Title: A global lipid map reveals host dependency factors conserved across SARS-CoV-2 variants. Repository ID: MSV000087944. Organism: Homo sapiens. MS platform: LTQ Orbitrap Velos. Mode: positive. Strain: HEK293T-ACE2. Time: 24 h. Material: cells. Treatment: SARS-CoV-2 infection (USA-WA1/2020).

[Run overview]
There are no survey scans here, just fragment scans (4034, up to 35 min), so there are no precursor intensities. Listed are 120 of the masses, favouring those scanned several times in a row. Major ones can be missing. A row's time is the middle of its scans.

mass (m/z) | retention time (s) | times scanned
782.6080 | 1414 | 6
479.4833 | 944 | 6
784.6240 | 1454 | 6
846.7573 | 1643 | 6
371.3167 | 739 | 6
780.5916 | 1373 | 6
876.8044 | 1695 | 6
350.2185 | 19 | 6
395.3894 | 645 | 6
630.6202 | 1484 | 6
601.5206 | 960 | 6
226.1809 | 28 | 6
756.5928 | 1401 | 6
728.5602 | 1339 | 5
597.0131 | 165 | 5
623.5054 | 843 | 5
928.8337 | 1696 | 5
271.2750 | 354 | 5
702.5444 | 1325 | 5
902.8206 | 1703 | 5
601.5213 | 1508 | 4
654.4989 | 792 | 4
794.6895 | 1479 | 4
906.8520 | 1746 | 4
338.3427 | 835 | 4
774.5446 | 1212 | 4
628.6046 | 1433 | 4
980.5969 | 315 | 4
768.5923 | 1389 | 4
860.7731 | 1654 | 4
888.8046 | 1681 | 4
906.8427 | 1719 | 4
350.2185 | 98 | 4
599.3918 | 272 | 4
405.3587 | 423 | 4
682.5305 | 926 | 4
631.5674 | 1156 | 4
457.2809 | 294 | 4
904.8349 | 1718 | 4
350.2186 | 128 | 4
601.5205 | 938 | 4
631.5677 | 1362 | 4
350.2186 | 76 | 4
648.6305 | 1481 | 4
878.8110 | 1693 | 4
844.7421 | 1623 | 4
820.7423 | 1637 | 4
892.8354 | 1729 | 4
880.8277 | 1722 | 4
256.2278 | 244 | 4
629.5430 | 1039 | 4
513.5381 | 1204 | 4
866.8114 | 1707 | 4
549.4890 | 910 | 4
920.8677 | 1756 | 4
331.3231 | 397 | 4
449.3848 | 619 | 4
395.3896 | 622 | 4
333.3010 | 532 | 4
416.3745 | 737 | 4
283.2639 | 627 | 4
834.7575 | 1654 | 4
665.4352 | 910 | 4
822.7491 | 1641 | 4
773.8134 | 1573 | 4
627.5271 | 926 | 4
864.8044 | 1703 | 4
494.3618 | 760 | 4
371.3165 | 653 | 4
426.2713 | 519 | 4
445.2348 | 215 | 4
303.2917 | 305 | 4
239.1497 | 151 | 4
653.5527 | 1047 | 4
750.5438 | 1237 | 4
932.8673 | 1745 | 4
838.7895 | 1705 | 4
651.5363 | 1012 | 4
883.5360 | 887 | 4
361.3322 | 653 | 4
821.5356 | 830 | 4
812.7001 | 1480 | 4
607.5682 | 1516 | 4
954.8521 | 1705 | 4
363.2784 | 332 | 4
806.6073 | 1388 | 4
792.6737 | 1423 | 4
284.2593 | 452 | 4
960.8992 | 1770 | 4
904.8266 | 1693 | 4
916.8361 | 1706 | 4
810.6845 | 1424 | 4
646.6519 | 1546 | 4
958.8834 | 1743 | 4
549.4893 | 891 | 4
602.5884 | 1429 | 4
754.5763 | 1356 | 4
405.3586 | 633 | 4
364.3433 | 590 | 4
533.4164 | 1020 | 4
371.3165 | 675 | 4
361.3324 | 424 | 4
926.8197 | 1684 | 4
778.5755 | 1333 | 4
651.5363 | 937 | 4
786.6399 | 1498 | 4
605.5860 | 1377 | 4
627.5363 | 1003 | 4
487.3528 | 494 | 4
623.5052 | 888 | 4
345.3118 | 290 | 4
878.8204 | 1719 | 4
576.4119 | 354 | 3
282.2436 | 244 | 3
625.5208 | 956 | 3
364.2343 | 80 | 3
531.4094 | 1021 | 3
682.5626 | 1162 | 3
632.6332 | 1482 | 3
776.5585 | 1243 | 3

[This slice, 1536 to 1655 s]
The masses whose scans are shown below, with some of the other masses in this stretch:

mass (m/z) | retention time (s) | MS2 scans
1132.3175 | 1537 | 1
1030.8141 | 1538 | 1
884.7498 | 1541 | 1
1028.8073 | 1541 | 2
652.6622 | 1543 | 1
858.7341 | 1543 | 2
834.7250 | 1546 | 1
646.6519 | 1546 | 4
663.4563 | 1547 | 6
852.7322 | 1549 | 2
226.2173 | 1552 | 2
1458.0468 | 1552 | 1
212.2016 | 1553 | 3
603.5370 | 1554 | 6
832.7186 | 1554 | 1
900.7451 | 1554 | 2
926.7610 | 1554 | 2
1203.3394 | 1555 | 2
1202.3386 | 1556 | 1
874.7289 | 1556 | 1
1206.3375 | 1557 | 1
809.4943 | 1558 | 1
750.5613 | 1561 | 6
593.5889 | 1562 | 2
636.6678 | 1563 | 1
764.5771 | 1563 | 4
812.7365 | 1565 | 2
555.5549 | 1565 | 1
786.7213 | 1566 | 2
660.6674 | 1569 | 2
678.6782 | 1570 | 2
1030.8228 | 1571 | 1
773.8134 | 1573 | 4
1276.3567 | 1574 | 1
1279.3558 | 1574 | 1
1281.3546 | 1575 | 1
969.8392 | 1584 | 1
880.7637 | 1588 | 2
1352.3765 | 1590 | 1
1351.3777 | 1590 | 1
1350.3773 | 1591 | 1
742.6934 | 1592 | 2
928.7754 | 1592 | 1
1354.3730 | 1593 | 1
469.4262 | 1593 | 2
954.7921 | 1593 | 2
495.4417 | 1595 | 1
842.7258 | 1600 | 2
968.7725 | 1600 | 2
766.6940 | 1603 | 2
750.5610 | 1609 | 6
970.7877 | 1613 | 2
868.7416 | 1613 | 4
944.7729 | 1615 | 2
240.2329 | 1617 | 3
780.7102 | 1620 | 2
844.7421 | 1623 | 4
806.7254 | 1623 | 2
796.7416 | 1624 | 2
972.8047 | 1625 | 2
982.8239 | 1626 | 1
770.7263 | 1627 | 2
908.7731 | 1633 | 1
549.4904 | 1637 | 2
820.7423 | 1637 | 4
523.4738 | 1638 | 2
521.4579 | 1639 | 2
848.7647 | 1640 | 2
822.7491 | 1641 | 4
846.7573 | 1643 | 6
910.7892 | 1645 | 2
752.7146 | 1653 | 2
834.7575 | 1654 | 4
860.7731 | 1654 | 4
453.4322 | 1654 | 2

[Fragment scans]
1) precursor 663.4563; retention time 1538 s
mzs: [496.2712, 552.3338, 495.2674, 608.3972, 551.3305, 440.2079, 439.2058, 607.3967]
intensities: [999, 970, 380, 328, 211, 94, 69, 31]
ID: [M+H]+ of C42H63O4P, probably Tris(2,4-di-tert-butylphenyl)phosphate, CC(C)(C)c1ccc(OP(=O)(Oc2ccc(C(C)(C)C)cc2C(C)(C)C)Oc2ccc(C(C)(C)C)cc2C(C)(C)C)c(C(C)(C)C)c1.

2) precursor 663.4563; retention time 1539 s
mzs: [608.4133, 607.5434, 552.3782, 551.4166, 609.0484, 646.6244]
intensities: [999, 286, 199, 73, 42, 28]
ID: Ion formula C42H64O4P+; adduct and structure open. This scan alone may not settle the call.

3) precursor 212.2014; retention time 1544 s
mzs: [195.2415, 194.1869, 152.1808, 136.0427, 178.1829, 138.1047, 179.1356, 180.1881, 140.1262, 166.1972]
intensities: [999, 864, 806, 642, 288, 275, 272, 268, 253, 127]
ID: Ion formula probably C13H26NO+. Some main peaks are unassigned, so the spectrum may be mixed.

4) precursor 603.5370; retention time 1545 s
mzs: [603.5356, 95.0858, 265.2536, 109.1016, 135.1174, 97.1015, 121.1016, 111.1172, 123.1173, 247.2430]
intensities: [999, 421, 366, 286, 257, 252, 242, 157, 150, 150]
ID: C39H71O4+; most likely C39H72O5 as [M+H-H2O]+. No structure assigned. (p = 0.96). Class: Glycerolipids.
Peaks: m/z 603.5356 C39H71O4+ precursor; m/z 265.2536 C18H33O+; m/z 247.2430 C18H31+; m/z 135.1174 C10H15+; m/z 123.1173 C9H15+; m/z 121.1016 C9H13+; m/z 111.1172 C8H15+; m/z 109.1016 C8H13+; m/z 97.1015 C7H13+; m/z 95.0858 C7H11+

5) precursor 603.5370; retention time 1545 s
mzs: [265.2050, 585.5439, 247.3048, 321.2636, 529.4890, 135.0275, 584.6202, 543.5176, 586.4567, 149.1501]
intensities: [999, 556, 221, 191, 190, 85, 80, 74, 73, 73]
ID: Ion formula probably C39H71O4+. Some main peaks are unassigned, so the spectrum may be mixed.

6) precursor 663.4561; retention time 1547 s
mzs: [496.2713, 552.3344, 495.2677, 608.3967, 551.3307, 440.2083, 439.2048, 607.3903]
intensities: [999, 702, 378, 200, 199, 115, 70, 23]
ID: [M+H]+ of C42H63O4P, probably Tris(2,4-di-tert-butylphenyl)phosphate, CC(C)(C)c1ccc(OP(=O)(Oc2ccc(C(C)(C)C)cc2C(C)(C)C)Oc2ccc(C(C)(C)C)cc2C(C)(C)C)c(C(C)(C)C)c1.

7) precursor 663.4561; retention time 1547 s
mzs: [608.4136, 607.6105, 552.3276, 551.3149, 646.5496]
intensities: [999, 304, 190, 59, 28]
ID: Ion formula C42H64O4P+; adduct and structure open. This scan alone may not settle the call.

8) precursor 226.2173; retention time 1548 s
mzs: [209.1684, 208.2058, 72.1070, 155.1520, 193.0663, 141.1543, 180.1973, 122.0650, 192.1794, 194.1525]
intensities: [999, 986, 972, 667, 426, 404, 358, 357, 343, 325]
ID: Ion formula probably C14H28NO+. Some main peaks are unassigned, so the spectrum may be mixed.

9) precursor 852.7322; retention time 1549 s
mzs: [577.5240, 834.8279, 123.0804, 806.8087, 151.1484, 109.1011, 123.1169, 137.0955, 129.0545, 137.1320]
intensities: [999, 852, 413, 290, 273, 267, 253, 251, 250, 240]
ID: Ion formula C51H98NO8+; adduct and structure open. This scan alone may not settle the call.

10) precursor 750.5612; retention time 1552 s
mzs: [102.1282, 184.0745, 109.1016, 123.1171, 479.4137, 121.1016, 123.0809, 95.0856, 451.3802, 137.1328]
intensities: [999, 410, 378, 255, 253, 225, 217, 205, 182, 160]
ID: Fragments with one fitting formula: 137.1328 C10H17+, 123.1171 C9H15+, 123.0809 C8H11O+, 121.1016 C9H13+, 109.1016 C8H13+, 102.1282 C6H16N+, 95.0856 C7H11+.

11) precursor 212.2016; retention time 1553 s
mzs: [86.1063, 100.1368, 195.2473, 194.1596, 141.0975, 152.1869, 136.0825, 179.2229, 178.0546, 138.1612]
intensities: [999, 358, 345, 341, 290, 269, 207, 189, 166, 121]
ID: Ion formula probably C13H26NO+. Some main peaks are unassigned, so the spectrum may be mixed.

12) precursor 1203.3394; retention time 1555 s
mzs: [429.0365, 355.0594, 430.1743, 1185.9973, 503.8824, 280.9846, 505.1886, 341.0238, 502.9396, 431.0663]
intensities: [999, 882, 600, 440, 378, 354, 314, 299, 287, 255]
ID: Reads as siloxane background ion. This scan alone may not settle the call. (p = 0.93)

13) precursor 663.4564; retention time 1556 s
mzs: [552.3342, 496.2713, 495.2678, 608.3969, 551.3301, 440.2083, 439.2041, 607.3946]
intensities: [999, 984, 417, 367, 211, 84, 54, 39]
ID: [M+H]+ of C42H63O4P, probably Tris(2,4-di-tert-butylphenyl)phosphate, CC(C)(C)c1ccc(OP(=O)(Oc2ccc(C(C)(C)C)cc2C(C)(C)C)Oc2ccc(C(C)(C)C)cc2C(C)(C)C)c(C(C)(C)C)c1.

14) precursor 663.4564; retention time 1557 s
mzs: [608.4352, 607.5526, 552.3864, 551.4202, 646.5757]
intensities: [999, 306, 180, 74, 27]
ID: [M+H]+ of C42H63O4P, probably Tris(2,4-di-tert-butylphenyl)phosphate, CC(C)(C)c1ccc(OP(=O)(Oc2ccc(C(C)(C)C)cc2C(C)(C)C)Oc2ccc(C(C)(C)C)cc2C(C)(C)C)c(C(C)(C)C)c1. (p = 0.77). Class: Organic phosphoric acids and derivatives. This scan alone may not settle the call.
Peaks: m/z 608.4352 C39H61O3P+•
Structure candidates for C42H63O4P [M+H]+, most likely first: Tris(2,4-di-tert-butylphenyl)phosphate, CC(C)(C)c1ccc(OP(=O)(Oc2ccc(C(C)(C)C)cc2C(C)(C)C)Oc2ccc(C(C)(C)C)cc2C(C)(C)C)c(C(C)(C)C)c1 0.77; something else 0.23

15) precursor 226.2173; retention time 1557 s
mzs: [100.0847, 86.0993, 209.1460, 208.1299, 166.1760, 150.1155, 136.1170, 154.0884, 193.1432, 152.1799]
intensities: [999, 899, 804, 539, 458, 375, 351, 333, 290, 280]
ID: Ion formula probably C14H28NO+. This scan alone may not settle the call. Some main peaks are unassigned, so the spectrum may be mixed.

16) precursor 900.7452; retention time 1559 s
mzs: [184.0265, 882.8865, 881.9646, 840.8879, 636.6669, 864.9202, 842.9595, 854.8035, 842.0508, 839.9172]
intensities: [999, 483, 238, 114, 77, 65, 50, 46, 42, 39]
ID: Ion formula probably C52H103NO8P+. This scan alone may not settle the call. Some main peaks are unassigned, so the spectrum may be mixed.

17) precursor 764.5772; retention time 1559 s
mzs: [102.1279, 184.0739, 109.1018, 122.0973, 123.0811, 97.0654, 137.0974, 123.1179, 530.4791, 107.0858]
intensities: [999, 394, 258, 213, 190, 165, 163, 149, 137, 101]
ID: Fragments with one fitting formula: 123.1179 C9H15+, 123.0811 C8H11O+, 122.0973 C8H12N+, 109.1018 C8H13+, 107.0858 C8H11+, 102.1279 C6H16N+, 97.0654 C6H9O+.

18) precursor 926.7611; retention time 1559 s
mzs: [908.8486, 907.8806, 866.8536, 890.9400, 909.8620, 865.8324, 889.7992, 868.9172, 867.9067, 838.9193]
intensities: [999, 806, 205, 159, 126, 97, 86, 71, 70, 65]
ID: Ion formula probably C54H105NO8P+. Another ion of the same compound would help confirm this. Some main peaks are unassigned, so the spectrum may be mixed.

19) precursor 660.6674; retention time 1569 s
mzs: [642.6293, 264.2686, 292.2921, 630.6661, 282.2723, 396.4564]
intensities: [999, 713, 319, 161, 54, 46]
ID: Lipid: Cer 18:1;O2/26:0 (C44H87NO3, [M+H-H2O]+).
Peaks: m/z 396.4564 C27H58N+; m/z 264.2686 C18H34N+

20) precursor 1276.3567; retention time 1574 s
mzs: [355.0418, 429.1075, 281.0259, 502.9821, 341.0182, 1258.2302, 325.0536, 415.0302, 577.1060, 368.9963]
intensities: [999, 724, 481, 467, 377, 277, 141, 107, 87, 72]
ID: Reads as siloxane background ion. This scan alone may not settle the call. (p = 0.93)

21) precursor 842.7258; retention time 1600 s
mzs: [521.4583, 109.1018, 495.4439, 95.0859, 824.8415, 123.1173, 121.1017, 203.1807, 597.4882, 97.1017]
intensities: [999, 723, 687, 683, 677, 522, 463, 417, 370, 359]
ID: Ion formula C53H96NO6+; adduct and structure open. (p = 0.98). Class: Glycerolipids.
Peaks: m/z 597.4882 C39H65O4+; m/z 521.4583 C33H61O4+; m/z 495.4439 C31H59O4+; m/z 203.1807 C15H23+; m/z 123.1173 C9H15+; m/z 121.1017 C9H13+; m/z 109.1018 C8H13+; m/z 97.1017 C7H13+; m/z 95.0859 C7H11+

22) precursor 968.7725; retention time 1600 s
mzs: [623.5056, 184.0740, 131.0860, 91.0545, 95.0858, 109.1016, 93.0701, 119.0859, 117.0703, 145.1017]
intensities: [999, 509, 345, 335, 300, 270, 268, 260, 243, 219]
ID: Level 3: TG 60:12 | C63H98O6 | [M+NH4]+.
Peaks: m/z 623.5056 C41H67O4+; m/z 145.1017 C11H13+; m/z 131.0860 C10H11+; m/z 119.0859 C9H11+; m/z 117.0703 C9H9+; m/z 109.1016 C8H13+; m/z 95.0858 C7H11+; m/z 93.0701 C7H9+; m/z 91.0545 C7H7+

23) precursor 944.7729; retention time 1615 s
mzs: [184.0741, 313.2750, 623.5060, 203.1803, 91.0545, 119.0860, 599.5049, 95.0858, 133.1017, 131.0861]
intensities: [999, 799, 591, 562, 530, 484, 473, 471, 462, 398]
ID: Lipid: TG 58:10 (C61H98O6, [M+NH4]+).
Peaks: m/z 623.5060 C41H67O4+; m/z 599.5049 C39H67O4+; m/z 313.2750 C19H37O3+; m/z 203.1803 C15H23+; m/z 133.1017 C10H13+; m/z 131.0861 C10H11+; m/z 119.0860 C9H11+; m/z 95.0858 C7H11+; m/z 91.0545 C7H7+

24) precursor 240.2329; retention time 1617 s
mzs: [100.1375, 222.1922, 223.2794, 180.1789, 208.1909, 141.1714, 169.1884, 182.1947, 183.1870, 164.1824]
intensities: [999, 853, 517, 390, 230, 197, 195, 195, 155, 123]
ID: Ion formula probably C15H30NO+. This scan alone may not settle the call. Some main peaks are unassigned, so the spectrum may be mixed.

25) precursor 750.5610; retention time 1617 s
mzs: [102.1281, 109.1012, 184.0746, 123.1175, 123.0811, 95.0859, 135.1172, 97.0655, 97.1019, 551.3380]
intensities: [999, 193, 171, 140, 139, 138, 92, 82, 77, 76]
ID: Fragments with one fitting formula: 135.1172 C10H15+, 123.1175 C9H15+, 123.0811 C8H11O+, 109.1012 C8H13+, 102.1281 C6H16N+, 97.1019 C7H13+, 97.0655 C6H9O+, 95.0859 C7H11+.

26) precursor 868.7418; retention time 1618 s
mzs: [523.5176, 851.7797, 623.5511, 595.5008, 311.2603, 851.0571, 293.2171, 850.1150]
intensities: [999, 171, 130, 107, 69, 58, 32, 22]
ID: Ion formula probably C55H98NO6+. This scan alone may not settle the call.

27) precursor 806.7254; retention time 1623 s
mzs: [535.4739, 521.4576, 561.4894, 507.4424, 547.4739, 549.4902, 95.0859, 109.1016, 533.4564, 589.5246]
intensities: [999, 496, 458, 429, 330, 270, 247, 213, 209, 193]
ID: Lipid: TG 47:2 (C50H92O6, [M+NH4]+).
Peaks: m/z 561.4894 C36H65O4+; m/z 549.4902 C35H65O4+; m/z 547.4739 C35H63O4+; m/z 535.4739 C34H63O4+; m/z 533.4564 C34H61O4+; m/z 521.4576 C33H61O4+; m/z 507.4424 C32H59O4+; m/z 109.1016 C8H13+; m/z 95.0859 C7H11+

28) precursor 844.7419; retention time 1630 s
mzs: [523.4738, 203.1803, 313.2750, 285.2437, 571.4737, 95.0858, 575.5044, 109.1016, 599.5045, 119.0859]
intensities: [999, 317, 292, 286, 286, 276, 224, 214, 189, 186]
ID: Lipid: TG 50:4 (C53H94O6, [M+NH4]+).
Peaks: m/z 599.5045 C39H67O4+; m/z 575.5044 C37H67O4+; m/z 571.4737 C37H63O4+; m/z 523.4738 C33H63O4+; m/z 313.2750 C19H37O3+; m/z 285.2437 C17H33O3+; m/z 203.1803 C15H23+; m/z 119.0859 C9H11+; m/z 109.1016 C8H13+; m/z 95.0858 C7H11+

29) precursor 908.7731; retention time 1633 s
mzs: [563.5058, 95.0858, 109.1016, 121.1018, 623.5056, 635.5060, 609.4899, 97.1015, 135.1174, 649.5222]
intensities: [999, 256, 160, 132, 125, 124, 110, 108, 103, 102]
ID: Lipid: TG 55:7 (C58H98O6, [M+NH4]+).
Peaks: m/z 649.5222 C43H69O4+; m/z 635.5060 C42H67O4+; m/z 623.5056 C41H67O4+; m/z 609.4899 C40H65O4+; m/z 563.5058 C36H67O4+; m/z 135.1174 C10H15+; m/z 121.1018 C9H13+; m/z 109.1016 C8H13+; m/z 97.1015 C7H13+; m/z 95.0858 C7H11+

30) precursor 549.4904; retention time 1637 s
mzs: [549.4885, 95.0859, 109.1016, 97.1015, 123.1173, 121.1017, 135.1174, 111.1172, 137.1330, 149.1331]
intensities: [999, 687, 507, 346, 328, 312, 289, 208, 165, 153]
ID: C35H65O4+; most likely C35H66O5 as [M+H-H2O]+. No structure assigned. (p = 0.92). Class: Glycerolipids.
Peaks: m/z 549.4885 C35H65O4+ precursor; m/z 149.1331 C11H17+; m/z 137.1330 C10H17+; m/z 135.1174 C10H15+; m/z 123.1173 C9H15+; m/z 121.1017 C9H13+; m/z 111.1172 C8H15+; m/z 109.1016 C8H13+; m/z 97.1015 C7H13+; m/z 95.0859 C7H11+

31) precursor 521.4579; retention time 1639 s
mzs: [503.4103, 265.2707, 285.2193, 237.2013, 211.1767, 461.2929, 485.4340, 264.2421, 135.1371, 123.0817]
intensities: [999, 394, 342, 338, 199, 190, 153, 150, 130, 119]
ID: Ion formula C33H61O4+; adduct and structure open. This scan alone may not settle the call. Some main peaks are unassigned, so the spectrum may be mixed.

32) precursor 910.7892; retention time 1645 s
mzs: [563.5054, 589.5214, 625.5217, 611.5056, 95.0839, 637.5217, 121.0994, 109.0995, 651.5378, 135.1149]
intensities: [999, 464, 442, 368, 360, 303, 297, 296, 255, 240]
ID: Level 3: TG 55:6 | C58H100O6 | [M+NH4]+. Only the total of carbons and double bonds is known.
Peaks: m/z 651.5378 C43H71O4+; m/z 637.5217 C42H69O4+; m/z 625.5217 C41H69O4+; m/z 611.5056 C40H67O4+; m/z 589.5214 C38H69O4+; m/z 563.5054 C36H67O4+

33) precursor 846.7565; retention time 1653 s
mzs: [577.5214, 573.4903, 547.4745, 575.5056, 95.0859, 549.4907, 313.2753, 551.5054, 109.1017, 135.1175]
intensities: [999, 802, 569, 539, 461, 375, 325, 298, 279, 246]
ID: Lipid: TG 50:3 (C53H96O6, [M+NH4]+).
Peaks: m/z 577.5214 C37H69O4+; m/z 575.5056 C37H67O4+; m/z 573.4903 C37H65O4+; m/z 551.5054 C35H67O4+; m/z 549.4907 C35H65O4+; m/z 547.4745 C35H63O4+; m/z 313.2753 C19H37O3+; m/z 135.1175 C10H15+; m/z 109.1017 C8H13+; m/z 95.0859 C7H11+

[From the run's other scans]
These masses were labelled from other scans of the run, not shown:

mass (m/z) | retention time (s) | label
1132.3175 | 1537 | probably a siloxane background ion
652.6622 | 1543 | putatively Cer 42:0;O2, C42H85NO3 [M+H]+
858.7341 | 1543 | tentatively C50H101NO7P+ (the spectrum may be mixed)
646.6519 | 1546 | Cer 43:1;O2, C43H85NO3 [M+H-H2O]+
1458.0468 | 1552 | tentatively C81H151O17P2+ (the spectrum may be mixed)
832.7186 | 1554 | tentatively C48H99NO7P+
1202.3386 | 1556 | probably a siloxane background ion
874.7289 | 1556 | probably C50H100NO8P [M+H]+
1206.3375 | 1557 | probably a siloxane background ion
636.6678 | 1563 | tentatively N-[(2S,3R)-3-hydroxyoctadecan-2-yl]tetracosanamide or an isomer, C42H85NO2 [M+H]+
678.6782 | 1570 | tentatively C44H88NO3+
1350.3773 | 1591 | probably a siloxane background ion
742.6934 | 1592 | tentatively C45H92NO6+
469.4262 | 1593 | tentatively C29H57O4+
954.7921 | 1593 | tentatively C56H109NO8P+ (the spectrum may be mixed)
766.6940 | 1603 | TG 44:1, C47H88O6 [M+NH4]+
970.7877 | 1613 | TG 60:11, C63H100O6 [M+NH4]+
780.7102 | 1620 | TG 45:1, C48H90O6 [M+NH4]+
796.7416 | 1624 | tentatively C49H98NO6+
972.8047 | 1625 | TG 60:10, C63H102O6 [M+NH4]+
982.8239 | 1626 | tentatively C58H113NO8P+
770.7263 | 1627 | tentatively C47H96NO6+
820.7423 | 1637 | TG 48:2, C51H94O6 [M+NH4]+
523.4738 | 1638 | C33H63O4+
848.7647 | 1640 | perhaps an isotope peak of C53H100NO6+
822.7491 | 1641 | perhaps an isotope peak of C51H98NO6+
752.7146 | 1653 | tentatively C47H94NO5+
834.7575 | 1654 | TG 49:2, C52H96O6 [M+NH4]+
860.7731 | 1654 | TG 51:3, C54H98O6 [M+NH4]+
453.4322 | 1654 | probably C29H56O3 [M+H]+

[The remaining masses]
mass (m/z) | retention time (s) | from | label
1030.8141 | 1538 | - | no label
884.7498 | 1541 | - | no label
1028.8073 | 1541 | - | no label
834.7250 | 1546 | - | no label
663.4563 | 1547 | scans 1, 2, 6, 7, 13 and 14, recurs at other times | likely Tris(2,4-di-tert-butylphenyl)phosphate, C42H63O4P [M+H]+, usually a lab contaminant (perhaps background, or a peak's tail)
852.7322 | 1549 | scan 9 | probably C51H98NO8+
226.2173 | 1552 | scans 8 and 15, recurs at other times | tentatively C14H28NO+ (the spectrum may be mixed) (perhaps background, or a peak's tail)
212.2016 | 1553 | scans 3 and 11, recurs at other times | tentatively C13H26NO+ (the spectrum may be mixed) (perhaps background, or a peak's tail)
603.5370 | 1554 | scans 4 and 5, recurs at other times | probably C39H72O5 [M+H-H2O]+ (perhaps background, or a peak's tail)
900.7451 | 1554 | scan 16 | tentatively C52H103NO8P+ (the spectrum may be mixed)
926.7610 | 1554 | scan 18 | tentatively C54H105NO8P+ (the spectrum may be mixed)
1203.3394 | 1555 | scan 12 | probably a siloxane background ion
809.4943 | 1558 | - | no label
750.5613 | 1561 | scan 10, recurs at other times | no label (perhaps background, or a peak's tail)
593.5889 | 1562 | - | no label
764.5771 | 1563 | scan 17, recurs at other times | no label (perhaps background, or a peak's tail)
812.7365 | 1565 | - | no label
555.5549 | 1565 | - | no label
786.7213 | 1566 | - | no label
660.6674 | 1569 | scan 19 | Cer 18:1;O2/26:0, C44H87NO3 [M+H-H2O]+
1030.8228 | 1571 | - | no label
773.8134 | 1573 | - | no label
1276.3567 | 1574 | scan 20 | probably a siloxane background ion
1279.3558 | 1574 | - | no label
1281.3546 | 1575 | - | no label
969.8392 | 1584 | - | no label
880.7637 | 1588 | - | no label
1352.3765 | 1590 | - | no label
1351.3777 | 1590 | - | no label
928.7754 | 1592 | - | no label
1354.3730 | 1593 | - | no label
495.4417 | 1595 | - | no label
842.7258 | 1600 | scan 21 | C53H96NO6+
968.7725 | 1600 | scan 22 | TG 60:12, C63H98O6 [M+NH4]+
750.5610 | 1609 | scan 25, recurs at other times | no label (perhaps background, or a peak's tail)
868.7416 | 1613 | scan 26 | tentatively C55H98NO6+
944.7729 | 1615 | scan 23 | TG 58:10, C61H98O6 [M+NH4]+
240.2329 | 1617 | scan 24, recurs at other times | tentatively C15H30NO+ (the spectrum may be mixed) (perhaps background, or a peak's tail)
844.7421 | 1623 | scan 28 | TG 50:4, C53H94O6 [M+NH4]+
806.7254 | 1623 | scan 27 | TG 47:2, C50H92O6 [M+NH4]+
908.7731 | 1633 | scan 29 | TG 55:7, C58H98O6 [M+NH4]+
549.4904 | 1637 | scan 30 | probably C35H66O5 [M+H-H2O]+
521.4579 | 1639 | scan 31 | probably C33H61O4+ (the spectrum may be mixed)
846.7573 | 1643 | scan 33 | TG 50:3, C53H96O6 [M+NH4]+
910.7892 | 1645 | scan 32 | TG 55:6, C58H100O6 [M+NH4]+